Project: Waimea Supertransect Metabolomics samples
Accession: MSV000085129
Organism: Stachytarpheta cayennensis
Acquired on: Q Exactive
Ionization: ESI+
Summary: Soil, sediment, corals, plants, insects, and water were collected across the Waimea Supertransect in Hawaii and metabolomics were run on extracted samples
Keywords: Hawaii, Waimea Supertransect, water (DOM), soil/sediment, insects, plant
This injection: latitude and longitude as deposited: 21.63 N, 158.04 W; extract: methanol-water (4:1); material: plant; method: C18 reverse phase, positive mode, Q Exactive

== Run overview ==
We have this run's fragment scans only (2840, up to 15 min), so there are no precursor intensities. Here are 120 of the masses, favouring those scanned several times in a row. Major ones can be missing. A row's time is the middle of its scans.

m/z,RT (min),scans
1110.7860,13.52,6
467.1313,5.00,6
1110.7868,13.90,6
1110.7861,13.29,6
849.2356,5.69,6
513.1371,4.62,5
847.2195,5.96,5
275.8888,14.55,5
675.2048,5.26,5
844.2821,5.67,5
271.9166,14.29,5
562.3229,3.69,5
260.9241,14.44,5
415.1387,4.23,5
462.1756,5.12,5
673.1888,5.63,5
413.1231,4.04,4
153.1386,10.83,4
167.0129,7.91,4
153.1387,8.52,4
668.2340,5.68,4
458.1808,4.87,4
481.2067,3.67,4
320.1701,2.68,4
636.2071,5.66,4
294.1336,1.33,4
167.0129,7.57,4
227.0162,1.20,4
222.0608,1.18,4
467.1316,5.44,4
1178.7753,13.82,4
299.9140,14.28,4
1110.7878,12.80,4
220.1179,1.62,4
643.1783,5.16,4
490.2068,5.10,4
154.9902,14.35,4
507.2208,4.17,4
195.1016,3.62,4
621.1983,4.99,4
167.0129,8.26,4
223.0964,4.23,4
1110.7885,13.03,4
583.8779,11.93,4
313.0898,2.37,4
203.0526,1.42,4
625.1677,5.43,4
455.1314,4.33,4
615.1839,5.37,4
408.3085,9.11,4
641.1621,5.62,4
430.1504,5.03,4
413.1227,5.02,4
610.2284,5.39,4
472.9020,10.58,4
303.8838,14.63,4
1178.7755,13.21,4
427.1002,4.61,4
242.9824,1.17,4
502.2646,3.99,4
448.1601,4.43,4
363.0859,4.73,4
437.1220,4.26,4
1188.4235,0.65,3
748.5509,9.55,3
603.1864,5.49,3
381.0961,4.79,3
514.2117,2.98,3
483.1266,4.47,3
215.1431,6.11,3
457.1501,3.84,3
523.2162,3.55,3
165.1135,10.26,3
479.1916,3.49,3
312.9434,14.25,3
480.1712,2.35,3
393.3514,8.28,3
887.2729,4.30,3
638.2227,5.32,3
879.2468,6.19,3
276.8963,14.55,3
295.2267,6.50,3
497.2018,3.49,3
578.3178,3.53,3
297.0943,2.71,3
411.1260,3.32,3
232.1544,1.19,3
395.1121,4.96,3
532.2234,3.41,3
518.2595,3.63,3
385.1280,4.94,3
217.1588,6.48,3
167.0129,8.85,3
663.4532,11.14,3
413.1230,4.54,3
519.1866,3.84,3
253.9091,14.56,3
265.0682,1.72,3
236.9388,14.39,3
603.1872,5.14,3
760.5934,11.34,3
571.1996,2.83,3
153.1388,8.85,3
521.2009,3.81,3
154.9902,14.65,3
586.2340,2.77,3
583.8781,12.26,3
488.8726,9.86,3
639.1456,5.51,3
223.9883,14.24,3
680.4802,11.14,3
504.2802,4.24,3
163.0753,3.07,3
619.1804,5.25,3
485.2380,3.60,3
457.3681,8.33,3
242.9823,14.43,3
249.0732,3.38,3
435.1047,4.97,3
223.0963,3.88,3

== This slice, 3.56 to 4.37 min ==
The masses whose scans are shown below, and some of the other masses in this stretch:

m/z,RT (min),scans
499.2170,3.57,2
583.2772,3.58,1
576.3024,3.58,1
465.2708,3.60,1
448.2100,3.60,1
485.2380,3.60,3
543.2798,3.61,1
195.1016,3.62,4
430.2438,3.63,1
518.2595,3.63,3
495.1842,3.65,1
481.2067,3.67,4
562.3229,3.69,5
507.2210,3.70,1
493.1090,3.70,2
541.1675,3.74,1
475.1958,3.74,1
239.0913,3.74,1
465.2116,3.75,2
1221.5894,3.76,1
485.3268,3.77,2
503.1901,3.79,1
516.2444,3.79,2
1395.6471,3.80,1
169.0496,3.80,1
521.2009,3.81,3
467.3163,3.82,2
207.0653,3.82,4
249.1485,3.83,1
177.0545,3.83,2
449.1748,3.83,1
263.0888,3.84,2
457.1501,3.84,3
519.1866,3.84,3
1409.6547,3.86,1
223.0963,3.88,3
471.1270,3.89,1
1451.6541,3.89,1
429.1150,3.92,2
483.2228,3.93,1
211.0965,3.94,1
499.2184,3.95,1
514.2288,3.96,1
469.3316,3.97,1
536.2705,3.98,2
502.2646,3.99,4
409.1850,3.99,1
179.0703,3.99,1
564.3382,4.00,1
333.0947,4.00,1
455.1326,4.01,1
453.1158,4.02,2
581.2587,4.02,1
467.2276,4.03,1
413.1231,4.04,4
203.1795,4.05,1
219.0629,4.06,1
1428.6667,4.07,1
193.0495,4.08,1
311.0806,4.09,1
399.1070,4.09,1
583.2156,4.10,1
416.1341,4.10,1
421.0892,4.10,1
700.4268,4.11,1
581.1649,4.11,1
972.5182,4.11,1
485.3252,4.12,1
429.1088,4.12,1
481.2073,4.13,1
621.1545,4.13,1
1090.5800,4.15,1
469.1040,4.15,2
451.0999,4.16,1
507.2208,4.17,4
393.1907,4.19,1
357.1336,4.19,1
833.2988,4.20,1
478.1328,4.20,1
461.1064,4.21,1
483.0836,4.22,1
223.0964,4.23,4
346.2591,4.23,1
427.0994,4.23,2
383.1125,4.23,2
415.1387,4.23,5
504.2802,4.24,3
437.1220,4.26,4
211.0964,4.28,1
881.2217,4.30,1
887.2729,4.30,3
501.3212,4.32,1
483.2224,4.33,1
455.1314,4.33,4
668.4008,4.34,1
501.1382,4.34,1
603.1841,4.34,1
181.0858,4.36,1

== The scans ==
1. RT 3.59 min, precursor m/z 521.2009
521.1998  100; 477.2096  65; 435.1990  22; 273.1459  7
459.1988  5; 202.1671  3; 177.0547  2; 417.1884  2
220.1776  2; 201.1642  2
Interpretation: Tentative composition C24H34NaO11+. This scan alone may not settle the call. Estimated probability 0.83.
Peaks:
  m/z 273.1459 C15H22NaO3+
  m/z 435.1990 C21H32NaO8+ loss of C3H2O3
  m/z 459.1988 C23H32NaO8+ loss of CH2O3
  m/z 477.2096 C23H34NaO9+ loss of CO2
  m/z 521.1998 precursor

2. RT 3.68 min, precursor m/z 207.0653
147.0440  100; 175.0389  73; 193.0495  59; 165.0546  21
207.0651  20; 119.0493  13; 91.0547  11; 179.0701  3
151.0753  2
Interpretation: Ion formula C11H11O4+; adduct and structure open. Estimated probability 1.00.
Peaks:
  m/z 91.0547 C7H7+
  m/z 119.0493 C8H7O+ loss of C3H4O3
  m/z 147.0440 C9H7O2+ loss of C2H4O2
  m/z 165.0546 C9H9O3+ loss of C2H2O
  m/z 175.0389 C10H7O3+ loss of CH4O
  m/z 193.0495 C10H9O4+ loss of CH2
  m/z 207.0651 precursor

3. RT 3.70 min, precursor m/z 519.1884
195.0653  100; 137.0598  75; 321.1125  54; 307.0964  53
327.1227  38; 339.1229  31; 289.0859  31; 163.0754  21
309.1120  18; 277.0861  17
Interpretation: Ion formula C26H31O11+; adduct and structure open. Estimated probability 0.98.
Peaks:
  m/z 137.0598 C8H9O2+
  m/z 163.0754 C10H11O2+
  m/z 195.0653 C10H11O4+
  m/z 277.0861 C18H13O3+
  m/z 307.0964 C19H15O4+
  m/z 309.1120 C19H17O4+
  m/z 321.1125 C20H17O4+
  m/z 327.1227 C19H19O5+
  m/z 339.1229 C20H19O5+

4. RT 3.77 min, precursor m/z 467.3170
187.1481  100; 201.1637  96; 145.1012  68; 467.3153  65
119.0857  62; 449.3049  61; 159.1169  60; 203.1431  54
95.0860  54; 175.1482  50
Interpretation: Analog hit: Asiatic Acid | CC1CCC2(C(=O)O)CCC3(C)C(=CCC4C5(C)CC(O)C(O)C(C)(CO)C5CCC43C)C2C1C | [M+H-H2O]+ | delta -4.0313 | -H4. (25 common, 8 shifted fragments) Ion formula C30H43O4+. The link is tentative.
Peaks:
  m/z 95.0860 C7H11+
  m/z 119.0857 C9H11+
  m/z 145.1012 C11H13+
  m/z 159.1169 C12H15+
  m/z 175.1482 C13H19+
  m/z 187.1481 C14H19+
  m/z 201.1637 C15H21+
  m/z 449.3049 C30H41O3+ loss of H2O
  m/z 467.3153 precursor

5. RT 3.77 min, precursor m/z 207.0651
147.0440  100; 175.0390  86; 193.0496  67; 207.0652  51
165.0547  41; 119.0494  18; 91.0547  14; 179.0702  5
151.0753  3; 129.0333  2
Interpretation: Ion formula C11H11O4+; adduct and structure open. Estimated probability 1.00.
Peaks:
  m/z 91.0547 C7H7+
  m/z 119.0494 C8H7O+ loss of C3H4O3
  m/z 147.0440 C9H7O2+ loss of C2H4O2
  m/z 165.0547 C9H9O3+ loss of C2H2O
  m/z 175.0390 C10H7O3+ loss of CH4O
  m/z 179.0702 C10H11O3+ loss of CO
  m/z 193.0496 C10H9O4+ loss of CH2
  m/z 207.0652 precursor

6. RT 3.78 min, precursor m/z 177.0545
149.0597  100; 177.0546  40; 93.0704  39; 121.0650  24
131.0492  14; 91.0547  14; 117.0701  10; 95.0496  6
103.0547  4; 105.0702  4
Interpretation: Ion formula C10H9O3+; adduct and structure open. Estimated probability 1.00. Class: Benzofurans.
Peaks:
  m/z 91.0547 C7H7+ loss of C3H2O3
  m/z 93.0704 C7H9+ loss of C3O3
  m/z 95.0496 C6H7O+ loss of C4H2O2
  m/z 103.0547 C8H7+ loss of C2H2O3
  m/z 105.0702 C8H9+ loss of C2O3
  m/z 121.0650 C8H9O+ loss of C2O2
  m/z 131.0492 C9H7O+ loss of CH2O2
  m/z 149.0597 C9H9O2+ loss of CO
  m/z 177.0546 precursor

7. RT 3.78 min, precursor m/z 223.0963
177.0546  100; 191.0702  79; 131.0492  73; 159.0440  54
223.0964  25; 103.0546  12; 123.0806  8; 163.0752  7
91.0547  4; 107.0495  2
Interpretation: C12H15O4+; most likely C12H14O4 as [M+H]+. No structure assigned. Estimated probability 0.91.
Chance of each structure for C12H14O4 [M+H]+:
  dimethyl 2-benzylpropanedioate, COC(=O)C(Cc1ccccc1)C(=O)OC: 0.06
  dimethyl 3,3a,6,6a-tetrahydropentalene-1,4-dicarboxylate, COC(=O)C1=CCC2C(C(=O)OC)=CCC12: 0.04
  something else: 0.90
Peaks:
  m/z 103.0546 C8H7+
  m/z 123.0806 C8H11O+
  m/z 131.0492 C9H7O+ loss of C3H8O3
  m/z 159.0440 C10H7O2+
  m/z 163.0752 C10H11O2+ loss of C2H4O2
  m/z 177.0546 C10H9O3+ loss of C2H6O
  m/z 191.0702 C11H11O3+ loss of CH4O
  m/z 223.0964 precursor

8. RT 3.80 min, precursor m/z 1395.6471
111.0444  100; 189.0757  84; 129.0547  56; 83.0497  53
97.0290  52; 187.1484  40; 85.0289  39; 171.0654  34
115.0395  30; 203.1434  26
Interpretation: Low-mass fragments fit 129.0547 C6H9O3+, 115.0395 C5H7O3+, 111.0444 C6H7O2+, 97.0290 C5H5O2+, 85.0289 C4H5O2+, 83.0497 C5H7O+. No formula scored well. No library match.

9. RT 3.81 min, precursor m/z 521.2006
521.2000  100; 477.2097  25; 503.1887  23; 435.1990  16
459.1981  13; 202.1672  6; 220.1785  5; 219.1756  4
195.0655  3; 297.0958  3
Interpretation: Tentative composition C24H34NaO11+. Estimated probability 0.74.
Peaks:
  m/z 195.0655 C10H11O4+
  m/z 219.1756 C15H23O+
  m/z 297.0958 C12H18NaO7+
  m/z 435.1990 C21H32NaO8+ loss of C3H2O3
  m/z 477.2097 C23H34NaO9+ loss of CO2
  m/z 503.1887 C24H32NaO10+ loss of H2O
  m/z 521.2000 precursor

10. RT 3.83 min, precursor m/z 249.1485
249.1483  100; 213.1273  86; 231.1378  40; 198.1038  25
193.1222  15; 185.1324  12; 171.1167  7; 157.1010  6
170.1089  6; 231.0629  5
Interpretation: C15H21O3+; most likely C15H20O3 as [M+H]+. No structure assigned. Estimated probability 0.88. Class: Indanes.
Peaks:
  m/z 157.1010 C12H13+ loss of C3H8O3
  m/z 171.1167 C13H15+ loss of C2H6O3
  m/z 185.1324 C14H17+ loss of CH2O2 + H2O
  m/z 193.1222 C12H17O2+ loss of C3H4O
  m/z 198.1038 C14H14O+•
  m/z 213.1273 C15H17O+ loss of 2 H2O
  m/z 231.1378 C15H19O2+ loss of H2O
  m/z 249.1483 precursor

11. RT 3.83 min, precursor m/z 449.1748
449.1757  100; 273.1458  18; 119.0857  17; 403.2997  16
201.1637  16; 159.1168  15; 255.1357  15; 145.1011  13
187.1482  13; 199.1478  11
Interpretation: Low-mass fragments fit 159.1168 C12H15+, 145.1011 C11H13+, 119.0857 C9H11+. No formula scored well. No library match.

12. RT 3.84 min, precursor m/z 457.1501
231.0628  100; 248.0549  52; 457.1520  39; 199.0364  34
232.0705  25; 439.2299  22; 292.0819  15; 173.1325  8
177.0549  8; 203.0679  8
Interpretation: Low-mass fragments fit 173.1325 C13H17+. No formula scored well. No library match.

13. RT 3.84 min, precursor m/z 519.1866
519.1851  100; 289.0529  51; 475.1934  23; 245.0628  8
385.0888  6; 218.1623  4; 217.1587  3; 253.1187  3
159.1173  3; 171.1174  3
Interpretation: Tentative composition C26H31O11+. This scan alone may not settle the call.

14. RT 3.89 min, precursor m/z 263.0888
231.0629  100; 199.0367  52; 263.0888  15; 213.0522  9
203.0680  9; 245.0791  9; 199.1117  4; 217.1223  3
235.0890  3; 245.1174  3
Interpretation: C12H16NaO5+; most likely C12H16O5 as [M+Na]+. No structure assigned. This scan alone may not settle the call. Estimated probability 0.90.
Peaks:
  m/z 203.0680 C10H12NaO3+ loss of C2H4O2
  m/z 231.0629 C11H12NaO4+ loss of CH4O
  m/z 245.0791 C12H14NaO4+ loss of H2O
  m/z 263.0888 precursor

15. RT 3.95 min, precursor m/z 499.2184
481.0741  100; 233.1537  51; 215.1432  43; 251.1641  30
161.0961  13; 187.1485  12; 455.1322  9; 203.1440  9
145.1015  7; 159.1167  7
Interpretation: C24H35O11+; most likely C24H34O11 as [M+H]+. No structure assigned. Estimated probability 0.90.
Peaks:
  m/z 145.1015 C11H13+
  m/z 159.1167 C12H15+
  m/z 161.0961 C11H13O+
  m/z 187.1485 C14H19+
  m/z 203.1440 C14H19O+
  m/z 215.1432 C15H19O+
  m/z 233.1537 C15H21O2+
  m/z 251.1641 C15H23O3+

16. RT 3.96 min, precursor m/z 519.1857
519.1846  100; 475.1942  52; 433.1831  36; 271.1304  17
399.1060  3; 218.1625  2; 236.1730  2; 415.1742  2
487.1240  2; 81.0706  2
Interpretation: C24H32NaO11+; most likely C24H32O11 as [M+Na]+. No structure assigned. This scan alone may not settle the call. Estimated probability 0.83.
Peaks:
  m/z 271.1304 C15H20NaO3+
  m/z 399.1060 C19H20NaO8+
  m/z 415.1742 C21H28NaO7+
  m/z 433.1831 C21H30NaO8+ loss of C3H2O3
  m/z 475.1942 C23H32NaO9+ loss of CO2
  m/z 519.1846 precursor

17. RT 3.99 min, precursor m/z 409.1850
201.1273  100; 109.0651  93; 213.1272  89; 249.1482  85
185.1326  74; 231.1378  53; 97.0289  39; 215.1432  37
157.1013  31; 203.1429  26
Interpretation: Tentative composition C21H29O8+. This ion alone may not settle the call. Estimated probability 0.79.
Peaks:
  m/z 97.0289 C5H5O2+
  m/z 109.0651 C7H9O+
  m/z 157.1013 C12H13+
  m/z 185.1326 C14H17+
  m/z 201.1273 C14H17O+
  m/z 203.1429 C14H19O+
  m/z 213.1272 C15H17O+
  m/z 215.1432 C15H19O+
  m/z 231.1378 C15H19O2+
  m/z 249.1482 C15H21O3+

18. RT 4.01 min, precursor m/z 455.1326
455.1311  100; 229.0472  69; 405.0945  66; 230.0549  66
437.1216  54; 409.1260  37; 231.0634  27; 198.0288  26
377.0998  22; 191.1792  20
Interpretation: Tentative composition C22H24NaO9+. This ion alone may not settle the call. Estimated probability 0.82.
Peaks:
  m/z 198.0288 C10H7NaO3+•
  m/z 229.0472 C11H10NaO4+
  m/z 230.0549 C11H11NaO4+•
  m/z 231.0634 C11H12NaO4+
  m/z 377.0998 C20H18NaO6+ loss of C2H6O3
  m/z 409.1260 C21H22NaO7+ loss of CH2O2
  m/z 437.1216 C22H22NaO8+ loss of H2O
  m/z 455.1311 precursor

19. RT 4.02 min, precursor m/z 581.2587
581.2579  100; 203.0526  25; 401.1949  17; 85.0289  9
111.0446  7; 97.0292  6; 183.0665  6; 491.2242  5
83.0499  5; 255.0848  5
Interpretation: Precursor loses C6H12O6 to 401.1949. Low-mass fragments fit 111.0446 C6H7O2+, 97.0292 C5H5O2+, 85.0289 C4H5O2+, 83.0499 C5H7O+. No formula scored well. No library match.

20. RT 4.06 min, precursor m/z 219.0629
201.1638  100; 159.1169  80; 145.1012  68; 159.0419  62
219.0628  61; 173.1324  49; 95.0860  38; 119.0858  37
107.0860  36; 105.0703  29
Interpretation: C10H12NaO4+; most likely C10H12O4 as [M+Na]+. No structure assigned. Some main peaks are unassigned, so the spectrum may be mixed.

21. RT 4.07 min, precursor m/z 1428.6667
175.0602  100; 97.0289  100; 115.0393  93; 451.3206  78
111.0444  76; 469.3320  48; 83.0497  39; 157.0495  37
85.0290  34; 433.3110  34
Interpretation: Low-mass fragments fit 115.0393 C5H7O3+, 111.0444 C6H7O2+, 97.0289 C5H5O2+, 85.0290 C4H5O2+, 83.0497 C5H7O+. No formula scored well. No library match.

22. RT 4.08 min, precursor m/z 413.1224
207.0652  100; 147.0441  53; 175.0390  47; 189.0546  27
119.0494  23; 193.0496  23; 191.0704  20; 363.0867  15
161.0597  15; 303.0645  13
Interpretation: Ion formula C22H21O8+; adduct and structure open. Estimated probability 0.98.
Peaks:
  m/z 119.0494 C8H7O+
  m/z 147.0441 C9H7O2+
  m/z 161.0597 C10H9O2+
  m/z 175.0390 C10H7O3+
  m/z 189.0546 C11H9O3+
  m/z 191.0704 C11H11O3+
  m/z 193.0496 C10H9O4+
  m/z 207.0652 C11H11O4+
  m/z 363.0867 C21H15O6+

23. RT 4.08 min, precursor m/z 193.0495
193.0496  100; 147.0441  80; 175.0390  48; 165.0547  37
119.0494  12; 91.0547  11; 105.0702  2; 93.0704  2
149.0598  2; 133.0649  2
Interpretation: Ion formula C10H9O4+; adduct and structure open. Estimated probability 1.00.
Peaks:
  m/z 91.0547 C7H7+
  m/z 119.0494 C8H7O+ loss of C2H2O3
  m/z 147.0441 C9H7O2+ loss of CH2O2
  m/z 165.0547 C9H9O3+ loss of CO
  m/z 175.0390 C10H7O3+ loss of H2O
  m/z 193.0496 precursor

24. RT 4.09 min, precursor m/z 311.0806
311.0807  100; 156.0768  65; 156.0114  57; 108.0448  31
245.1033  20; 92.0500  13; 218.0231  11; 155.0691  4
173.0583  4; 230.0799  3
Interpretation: [M+H]+, C12H14N4O4S, COc1cc(NS(=O)(=O)c2ccc(N)cc2)nc(OC)n1, Sulfadimethoxine [level 2] Stereochemistry is not determined.
Peaks:
  m/z 92.0500 C6H6N+
  m/z 108.0448 C6H6NO+
  m/z 156.0114 C6H6NO2S+
  m/z 156.0768 C6H10N3O2+
  m/z 218.0231 C6H8N3O4S+ loss of C6H7N
  m/z 245.1033 C12H13N4O2+ loss of H2O2S
  m/z 311.0807 precursor

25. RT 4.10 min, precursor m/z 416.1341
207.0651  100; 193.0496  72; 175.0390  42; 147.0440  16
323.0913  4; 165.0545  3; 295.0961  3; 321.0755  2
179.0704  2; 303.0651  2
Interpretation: Ion formula C21H22NO8+; adduct and structure open. Estimated probability 0.94.
Peaks:
  m/z 147.0440 C9H7O2+
  m/z 175.0390 C10H7O3+
  m/z 193.0496 C10H9O4+
  m/z 207.0651 C11H11O4+
  m/z 323.0913 C19H15O5+ loss of C2H7NO3

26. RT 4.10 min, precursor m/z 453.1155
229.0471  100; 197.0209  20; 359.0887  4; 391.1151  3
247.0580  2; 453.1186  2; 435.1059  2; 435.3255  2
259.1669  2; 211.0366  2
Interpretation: C22H22NaO9+; most likely C22H22O9 as [M+Na]+. No structure assigned. Estimated probability 0.92.
Peaks:
  m/z 197.0209 C10H6NaO3+
  m/z 229.0471 C11H10NaO4+
  m/z 453.1186 precursor

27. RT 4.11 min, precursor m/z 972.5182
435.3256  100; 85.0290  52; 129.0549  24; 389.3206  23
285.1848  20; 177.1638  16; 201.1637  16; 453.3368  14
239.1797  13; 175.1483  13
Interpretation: C48H78NO19+; most likely C48H74O19 as [M+NH4]+. No structure assigned. Estimated probability 0.98.
Chance of each structure for C48H74O19 [M+NH4]+:
  CC1OC(OC2C(OC3C(OC4CCC5(C)C(CCC6(C)C5CC=C5C7CC8(C)CC(OC8=O)C7(C)CCC56C)C4(C)CO)OC(C(=O)O)C(O)C3O)OC(CO)C(O)C2O)C(O)C(O)C1O: 0.32
  Dumortierinoside A, CC1OC(OC2C(OC3C(OC4CCC5(C)C(CCC6(C)C5CC=C5C7CC(C)(C)CC(O)C78CC(OC8=O)C56C)C4(C)C)OC(C(=O)O)C(O)C3O)OC(CO)C(O)C2O)C(O)C(O)C1O: 0.06
  CC1OC(OC2C(OC3C(OC4CCC5(C)C(CCC6(C)C5CC=C5C7CC(C)(C(=O)O)CC(=O)C7(C)CCC56C)C4(C)C)OC(C(=O)O)C(O)C3O)OC(CO)C(O)C2O)C(O)C(O)C1O: 0.06
  something else: 0.56
Peaks:
  m/z 85.0290 C4H5O2+
  m/z 129.0549 C6H9O3+
  m/z 175.1483 C13H19+
  m/z 177.1638 C13H21+
  m/z 201.1637 C15H21+
  m/z 239.1797 C18H23+
  m/z 285.1848 C19H25O2+
  m/z 389.3206 C29H41+
  m/z 435.3256 C30H43O2+
  m/z 453.3368 C30H45O3+

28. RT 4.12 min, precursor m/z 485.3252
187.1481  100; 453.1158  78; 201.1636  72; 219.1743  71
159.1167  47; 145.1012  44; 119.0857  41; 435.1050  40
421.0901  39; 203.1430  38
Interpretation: C30H45O5+; most likely C30H44O5 as [M+H]+. No structure assigned. Estimated probability 0.82.
Peaks:
  m/z 119.0857 C9H11+
  m/z 145.1012 C11H13+
  m/z 159.1167 C12H15+
  m/z 187.1481 C14H19+
  m/z 201.1636 C15H21+
  m/z 203.1430 C14H19O+
  m/z 219.1743 C15H23O+

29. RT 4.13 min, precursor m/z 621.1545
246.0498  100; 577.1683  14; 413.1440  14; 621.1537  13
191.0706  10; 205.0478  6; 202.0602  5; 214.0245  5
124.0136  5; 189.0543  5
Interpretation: Likely Sulfadimethoxine, COc1cc(NS(=O)(=O)c2ccc(N)cc2)nc(OC)n1 (C12H14N4O4S, [2M+H]+). Estimated probability 0.72. Class: Benzene and substituted derivatives. This ion alone may not settle the call.
Peaks:
  m/z 124.0136 C4H2N3O2+
  m/z 189.0543 C11H9O3+
  m/z 621.1537 precursor

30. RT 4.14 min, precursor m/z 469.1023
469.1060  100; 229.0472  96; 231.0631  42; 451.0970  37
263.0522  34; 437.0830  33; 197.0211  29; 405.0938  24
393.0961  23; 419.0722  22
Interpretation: No formula scored well. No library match.

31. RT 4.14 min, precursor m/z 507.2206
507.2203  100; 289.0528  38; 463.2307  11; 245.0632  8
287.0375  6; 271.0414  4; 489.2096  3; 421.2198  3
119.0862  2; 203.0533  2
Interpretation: C24H36NaO10+; most likely C24H36O10 as [M+Na]+. No structure assigned. Estimated probability 0.98.
Peaks:
  m/z 119.0862 C9H11+
  m/z 203.0533 C6H12NaO6+
  m/z 245.0632 C8H14NaO7+
  m/z 287.0375 C9H12NaO9+
  m/z 289.0528 C9H14NaO9+
  m/z 421.2198 C21H34NaO7+ loss of C3H2O3
  m/z 463.2307 C23H36NaO8+ loss of CO2
  m/z 489.2096 C24H34NaO9+ loss of H2O
  m/z 507.2203 precursor

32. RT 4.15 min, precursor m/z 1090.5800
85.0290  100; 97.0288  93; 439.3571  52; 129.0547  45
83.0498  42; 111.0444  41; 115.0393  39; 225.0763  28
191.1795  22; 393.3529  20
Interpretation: C53H88NO22+; most likely C53H84O22 as [M+NH4]+. No structure assigned. Estimated probability 0.99. Class: Prenol lipids.
Peaks:
  m/z 83.0498 C5H7O+
  m/z 85.0290 C4H5O2+
  m/z 97.0288 C5H5O2+
  m/z 111.0444 C6H7O2+
  m/z 115.0393 C5H7O3+
  m/z 129.0547 C6H9O3+
  m/z 191.1795 C14H23+
  m/z 225.0763 C11H13O5+
  m/z 393.3529 C29H45+
  m/z 439.3571 C30H47O2+

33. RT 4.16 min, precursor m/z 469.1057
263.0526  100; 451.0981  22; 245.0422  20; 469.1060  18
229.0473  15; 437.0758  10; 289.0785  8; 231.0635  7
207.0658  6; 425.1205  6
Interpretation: Candidate ion formulas, none certain: C17H22N2NaO12+, score 0.12. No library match.

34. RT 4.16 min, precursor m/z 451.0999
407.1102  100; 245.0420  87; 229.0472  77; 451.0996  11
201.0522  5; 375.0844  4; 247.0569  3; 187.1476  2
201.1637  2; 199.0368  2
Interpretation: C22H20NaO9+; most likely C22H20O9 as [M+Na]+. No structure assigned. Estimated probability 0.90.
Peaks:
  m/z 201.0522 C10H10NaO3+
  m/z 229.0472 C11H10NaO4+
  m/z 245.0420 C11H10NaO5+
  m/z 375.0844 C20H16NaO6+ loss of C2H4O3
  m/z 407.1102 C21H20NaO7+ loss of CO2
  m/z 451.0996 precursor

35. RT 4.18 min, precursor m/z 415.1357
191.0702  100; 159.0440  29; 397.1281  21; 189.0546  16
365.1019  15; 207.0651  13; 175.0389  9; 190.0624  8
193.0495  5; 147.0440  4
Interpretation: C20H24NaO8+; most likely C20H24O8 as [M+Na]+. No structure assigned. This ion alone may not settle the call. Estimated probability 0.71.
Peaks:
  m/z 147.0440 C9H7O2+
  m/z 159.0440 C10H7O2+
  m/z 175.0389 C10H7O3+
  m/z 189.0546 C11H9O3+
  m/z 191.0702 C11H11O3+
  m/z 193.0495 C10H9O4+
  m/z 207.0651 C11H11O4+
  m/z 397.1281 C20H22NaO7+ loss of H2O

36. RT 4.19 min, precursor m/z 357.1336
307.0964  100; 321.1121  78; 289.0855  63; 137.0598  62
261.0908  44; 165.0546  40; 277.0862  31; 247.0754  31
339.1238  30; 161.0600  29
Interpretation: Ion formula C20H21O6+; adduct and structure open. Estimated probability 1.00.
Peaks:
  m/z 137.0598 C8H9O2+
  m/z 161.0600 C10H9O2+
  m/z 165.0546 C9H9O3+
  m/z 247.0754 C17H11O2+
  m/z 261.0908 C18H13O2+
  m/z 277.0862 C18H13O3+
  m/z 289.0855 C19H13O3+
  m/z 307.0964 C19H15O4+
  m/z 321.1121 C20H17O4+ loss of 2 H2O
  m/z 339.1238 C20H19O5+ loss of H2O

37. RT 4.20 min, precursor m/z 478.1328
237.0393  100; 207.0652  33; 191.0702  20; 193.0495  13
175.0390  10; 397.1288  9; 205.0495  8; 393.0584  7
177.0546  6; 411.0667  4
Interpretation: C22H24NO11+; most likely C22H20O11 as [M+NH4]+. No structure assigned. Estimated probability 0.94.
Peaks:
  m/z 175.0390 C10H7O3+
  m/z 177.0546 C10H9O3+
  m/z 191.0702 C11H11O3+
  m/z 193.0495 C10H9O4+
  m/z 205.0495 C11H9O4+
  m/z 207.0652 C11H11O4+
  m/z 237.0393 C11H9O6+

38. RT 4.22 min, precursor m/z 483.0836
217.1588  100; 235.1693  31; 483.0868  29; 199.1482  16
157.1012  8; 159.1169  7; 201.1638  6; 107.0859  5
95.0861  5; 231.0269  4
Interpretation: Low-mass fragments fit 159.1169 C12H15+, 157.1012 C12H13+. No formula scored well. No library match.

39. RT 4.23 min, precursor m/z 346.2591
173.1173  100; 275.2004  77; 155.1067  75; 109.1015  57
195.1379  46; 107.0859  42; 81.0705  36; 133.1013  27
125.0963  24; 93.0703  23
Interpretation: C18H36NO5+; most likely C18H32O5 as [M+NH4]+. No structure assigned. Estimated probability 0.99. Class: Fatty Acyls.
Peaks:
  m/z 81.0705 C6H9+
  m/z 93.0703 C7H9+
  m/z 107.0859 C8H11+
  m/z 109.1015 C8H13+
  m/z 125.0963 C8H13O+
  m/z 133.1013 C10H13+
  m/z 155.1067 C9H15O2+
  m/z 173.1173 C9H17O3+
  m/z 275.2004 C18H27O2+

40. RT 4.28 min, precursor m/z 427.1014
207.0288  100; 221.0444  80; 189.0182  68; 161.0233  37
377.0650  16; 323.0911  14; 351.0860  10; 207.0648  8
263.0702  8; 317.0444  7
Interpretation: Candidate ion formulas, none certain: C22H19O9+, score 0.47; C16H20N4O8P+, score 0.14. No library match.

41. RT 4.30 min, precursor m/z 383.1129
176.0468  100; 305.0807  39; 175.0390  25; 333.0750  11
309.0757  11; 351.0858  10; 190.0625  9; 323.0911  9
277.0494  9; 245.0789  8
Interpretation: C21H19O7+; most likely C21H18O7 as [M+H]+. No structure assigned. Estimated probability 0.73.
Peaks:
  m/z 175.0390 C10H7O3+
  m/z 176.0468 C10H8O3+•
  m/z 277.0494 C17H9O4+
  m/z 305.0807 C19H13O4+ loss of C2H6O3
  m/z 309.0757 C18H13O5+ loss of C3H6O2
  m/z 323.0911 C19H15O5+ loss of C2H4O2
  m/z 351.0858 C20H15O6+ loss of CH4O

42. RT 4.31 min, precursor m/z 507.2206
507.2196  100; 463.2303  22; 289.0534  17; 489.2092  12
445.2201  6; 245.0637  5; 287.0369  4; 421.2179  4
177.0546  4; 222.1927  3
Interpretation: C24H36NaO10+; most likely C24H36O10 as [M+Na]+. No structure assigned. Estimated probability 0.91. Class: Prenol lipids. This scan alone may not settle the call.
Peaks:
  m/z 177.0546 C10H9O3+
  m/z 245.0637 C8H14NaO7+
  m/z 289.0534 C9H14NaO9+
  m/z 445.2201 C23H34NaO7+ loss of CH2O3
  m/z 463.2303 C23H36NaO8+ loss of CO2
  m/z 489.2092 C24H34NaO9+ loss of H2O
  m/z 507.2196 precursor

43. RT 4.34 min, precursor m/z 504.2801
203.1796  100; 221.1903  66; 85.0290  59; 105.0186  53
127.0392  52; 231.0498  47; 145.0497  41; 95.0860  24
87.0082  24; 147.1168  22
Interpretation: C24H42NO10+; most likely C24H38O10 as [M+NH4]+. No structure assigned. Estimated probability 0.96.
Peaks:
  m/z 85.0290 C4H5O2+
  m/z 87.0082 C3H3O3+
  m/z 95.0860 C7H11+
  m/z 105.0186 C3H5O4+
  m/z 127.0392 C6H7O3+
  m/z 145.0497 C6H9O4+
  m/z 147.1168 C11H15+
  m/z 203.1796 C15H23+
  m/z 221.1903 C15H25O+
  m/z 231.0498 C9H11O7+

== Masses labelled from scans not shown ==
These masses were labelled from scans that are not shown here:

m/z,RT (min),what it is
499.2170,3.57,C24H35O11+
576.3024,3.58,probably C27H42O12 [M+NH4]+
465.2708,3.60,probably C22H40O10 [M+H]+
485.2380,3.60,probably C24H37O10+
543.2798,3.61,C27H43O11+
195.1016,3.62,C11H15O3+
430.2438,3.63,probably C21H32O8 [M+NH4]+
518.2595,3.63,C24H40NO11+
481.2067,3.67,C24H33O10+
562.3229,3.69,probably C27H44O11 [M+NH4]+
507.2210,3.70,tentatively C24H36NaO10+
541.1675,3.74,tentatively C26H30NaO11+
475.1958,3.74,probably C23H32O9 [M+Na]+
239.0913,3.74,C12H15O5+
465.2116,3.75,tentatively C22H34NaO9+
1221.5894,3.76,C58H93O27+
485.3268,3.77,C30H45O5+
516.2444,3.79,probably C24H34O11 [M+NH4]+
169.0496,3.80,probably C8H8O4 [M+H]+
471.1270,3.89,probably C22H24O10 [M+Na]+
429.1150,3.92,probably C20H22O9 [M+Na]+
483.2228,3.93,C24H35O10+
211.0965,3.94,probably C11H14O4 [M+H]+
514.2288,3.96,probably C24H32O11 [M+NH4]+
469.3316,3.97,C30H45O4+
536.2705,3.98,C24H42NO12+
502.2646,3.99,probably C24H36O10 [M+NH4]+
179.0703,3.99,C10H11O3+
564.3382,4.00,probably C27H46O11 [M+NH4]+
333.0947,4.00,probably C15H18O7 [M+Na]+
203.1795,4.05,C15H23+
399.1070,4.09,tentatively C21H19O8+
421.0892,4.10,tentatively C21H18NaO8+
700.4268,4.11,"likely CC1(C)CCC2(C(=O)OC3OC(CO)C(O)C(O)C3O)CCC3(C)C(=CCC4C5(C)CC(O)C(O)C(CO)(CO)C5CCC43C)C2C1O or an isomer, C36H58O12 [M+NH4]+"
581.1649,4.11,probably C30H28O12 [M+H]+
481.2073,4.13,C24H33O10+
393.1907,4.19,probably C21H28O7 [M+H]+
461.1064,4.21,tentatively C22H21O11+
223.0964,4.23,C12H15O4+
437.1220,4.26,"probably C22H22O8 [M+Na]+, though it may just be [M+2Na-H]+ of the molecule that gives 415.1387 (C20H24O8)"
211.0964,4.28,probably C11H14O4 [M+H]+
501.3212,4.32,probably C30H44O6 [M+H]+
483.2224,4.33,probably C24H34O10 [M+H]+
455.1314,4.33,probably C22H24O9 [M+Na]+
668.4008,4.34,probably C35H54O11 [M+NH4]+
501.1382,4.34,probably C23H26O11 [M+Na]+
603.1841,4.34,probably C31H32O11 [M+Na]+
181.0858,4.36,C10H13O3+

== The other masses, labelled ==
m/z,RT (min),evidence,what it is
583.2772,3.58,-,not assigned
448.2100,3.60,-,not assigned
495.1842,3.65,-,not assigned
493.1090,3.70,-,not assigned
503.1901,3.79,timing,probably [2M+Na]+ of the molecule that gives 263.0888 (C12H16O5)
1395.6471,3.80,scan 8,not assigned
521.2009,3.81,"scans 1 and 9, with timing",probably [M+Na]+ of the molecule that gives 516.2444 (C24H34O11)
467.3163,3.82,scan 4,C30H43O4+
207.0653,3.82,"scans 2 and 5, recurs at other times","C11H11O4+ (perhaps background, or a peak's tail)"
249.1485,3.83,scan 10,probably C15H20O3 [M+H]+
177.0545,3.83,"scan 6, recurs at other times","C10H9O3+ (perhaps background, or a peak's tail)"
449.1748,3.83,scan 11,not assigned
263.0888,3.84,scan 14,probably C12H16O5 [M+Na]+
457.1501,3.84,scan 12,not assigned
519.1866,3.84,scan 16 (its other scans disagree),probably C24H32O11 [M+Na]+
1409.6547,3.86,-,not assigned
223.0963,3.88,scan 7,probably C12H14O4 [M+H]+
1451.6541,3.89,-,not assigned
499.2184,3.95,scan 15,probably C24H34O11 [M+H]+
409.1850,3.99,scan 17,tentatively C21H29O8+
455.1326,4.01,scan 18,tentatively C22H24NaO9+
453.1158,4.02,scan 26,probably C22H22O9 [M+Na]+
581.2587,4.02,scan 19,not assigned
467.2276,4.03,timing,probably [M+H-H2O]+ of the molecule that gives 502.2646 (C24H36O10)
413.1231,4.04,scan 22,C22H21O8+
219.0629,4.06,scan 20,probably C10H12O4 [M+Na]+ (the spectrum may be mixed)
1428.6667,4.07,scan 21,not assigned
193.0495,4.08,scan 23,C10H9O4+
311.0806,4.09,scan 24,"putatively Sulfadimethoxine, C12H14N4O4S [M+H]+, often an added standard"
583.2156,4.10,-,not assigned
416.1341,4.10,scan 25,C21H22NO8+
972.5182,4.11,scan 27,probably C48H74O19 [M+NH4]+
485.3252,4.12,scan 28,probably C30H44O5 [M+H]+
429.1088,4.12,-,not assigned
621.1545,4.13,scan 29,"likely Sulfadimethoxine, C12H14N4O4S [2M+H]+, often an added standard"
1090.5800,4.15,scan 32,probably C53H84O22 [M+NH4]+
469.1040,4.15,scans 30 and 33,not assigned
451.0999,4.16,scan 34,probably C22H20O9 [M+Na]+
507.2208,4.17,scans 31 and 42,probably C24H36O10 [M+Na]+
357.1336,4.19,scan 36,C20H21O6+
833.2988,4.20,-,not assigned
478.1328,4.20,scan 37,probably C22H20O11 [M+NH4]+
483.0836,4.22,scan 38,not assigned
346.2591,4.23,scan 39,probably C18H32O5 [M+NH4]+
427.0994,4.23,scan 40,not assigned
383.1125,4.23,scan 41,probably C21H18O7 [M+H]+
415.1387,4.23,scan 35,probably C20H24O8 [M+Na]+
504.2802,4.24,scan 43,probably C24H38O10 [M+NH4]+
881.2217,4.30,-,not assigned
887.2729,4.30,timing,probably [2M+Na]+ of the molecule that gives 455.1314 (C22H24O9)

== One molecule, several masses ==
- At 3.79 min, 2 masses probably come from one molecule, C24H34O11: 516.2444 [M+NH4]+ and 521.2009 [M+Na]+.
- At 3.84 min, 2 masses probably come from one molecule, C12H16O5: 263.0888 [M+Na]+ and 503.1901 [2M+Na]+.
- At 3.99 min, 2 masses probably come from one molecule, C24H36O10: 502.2646 [M+NH4]+ and 467.2276 [M+H-H2O]+.
- At 4.33 min, 2 masses probably come from one molecule, C22H24O9: 455.1314 [M+Na]+ and 887.2729 [2M+Na]+.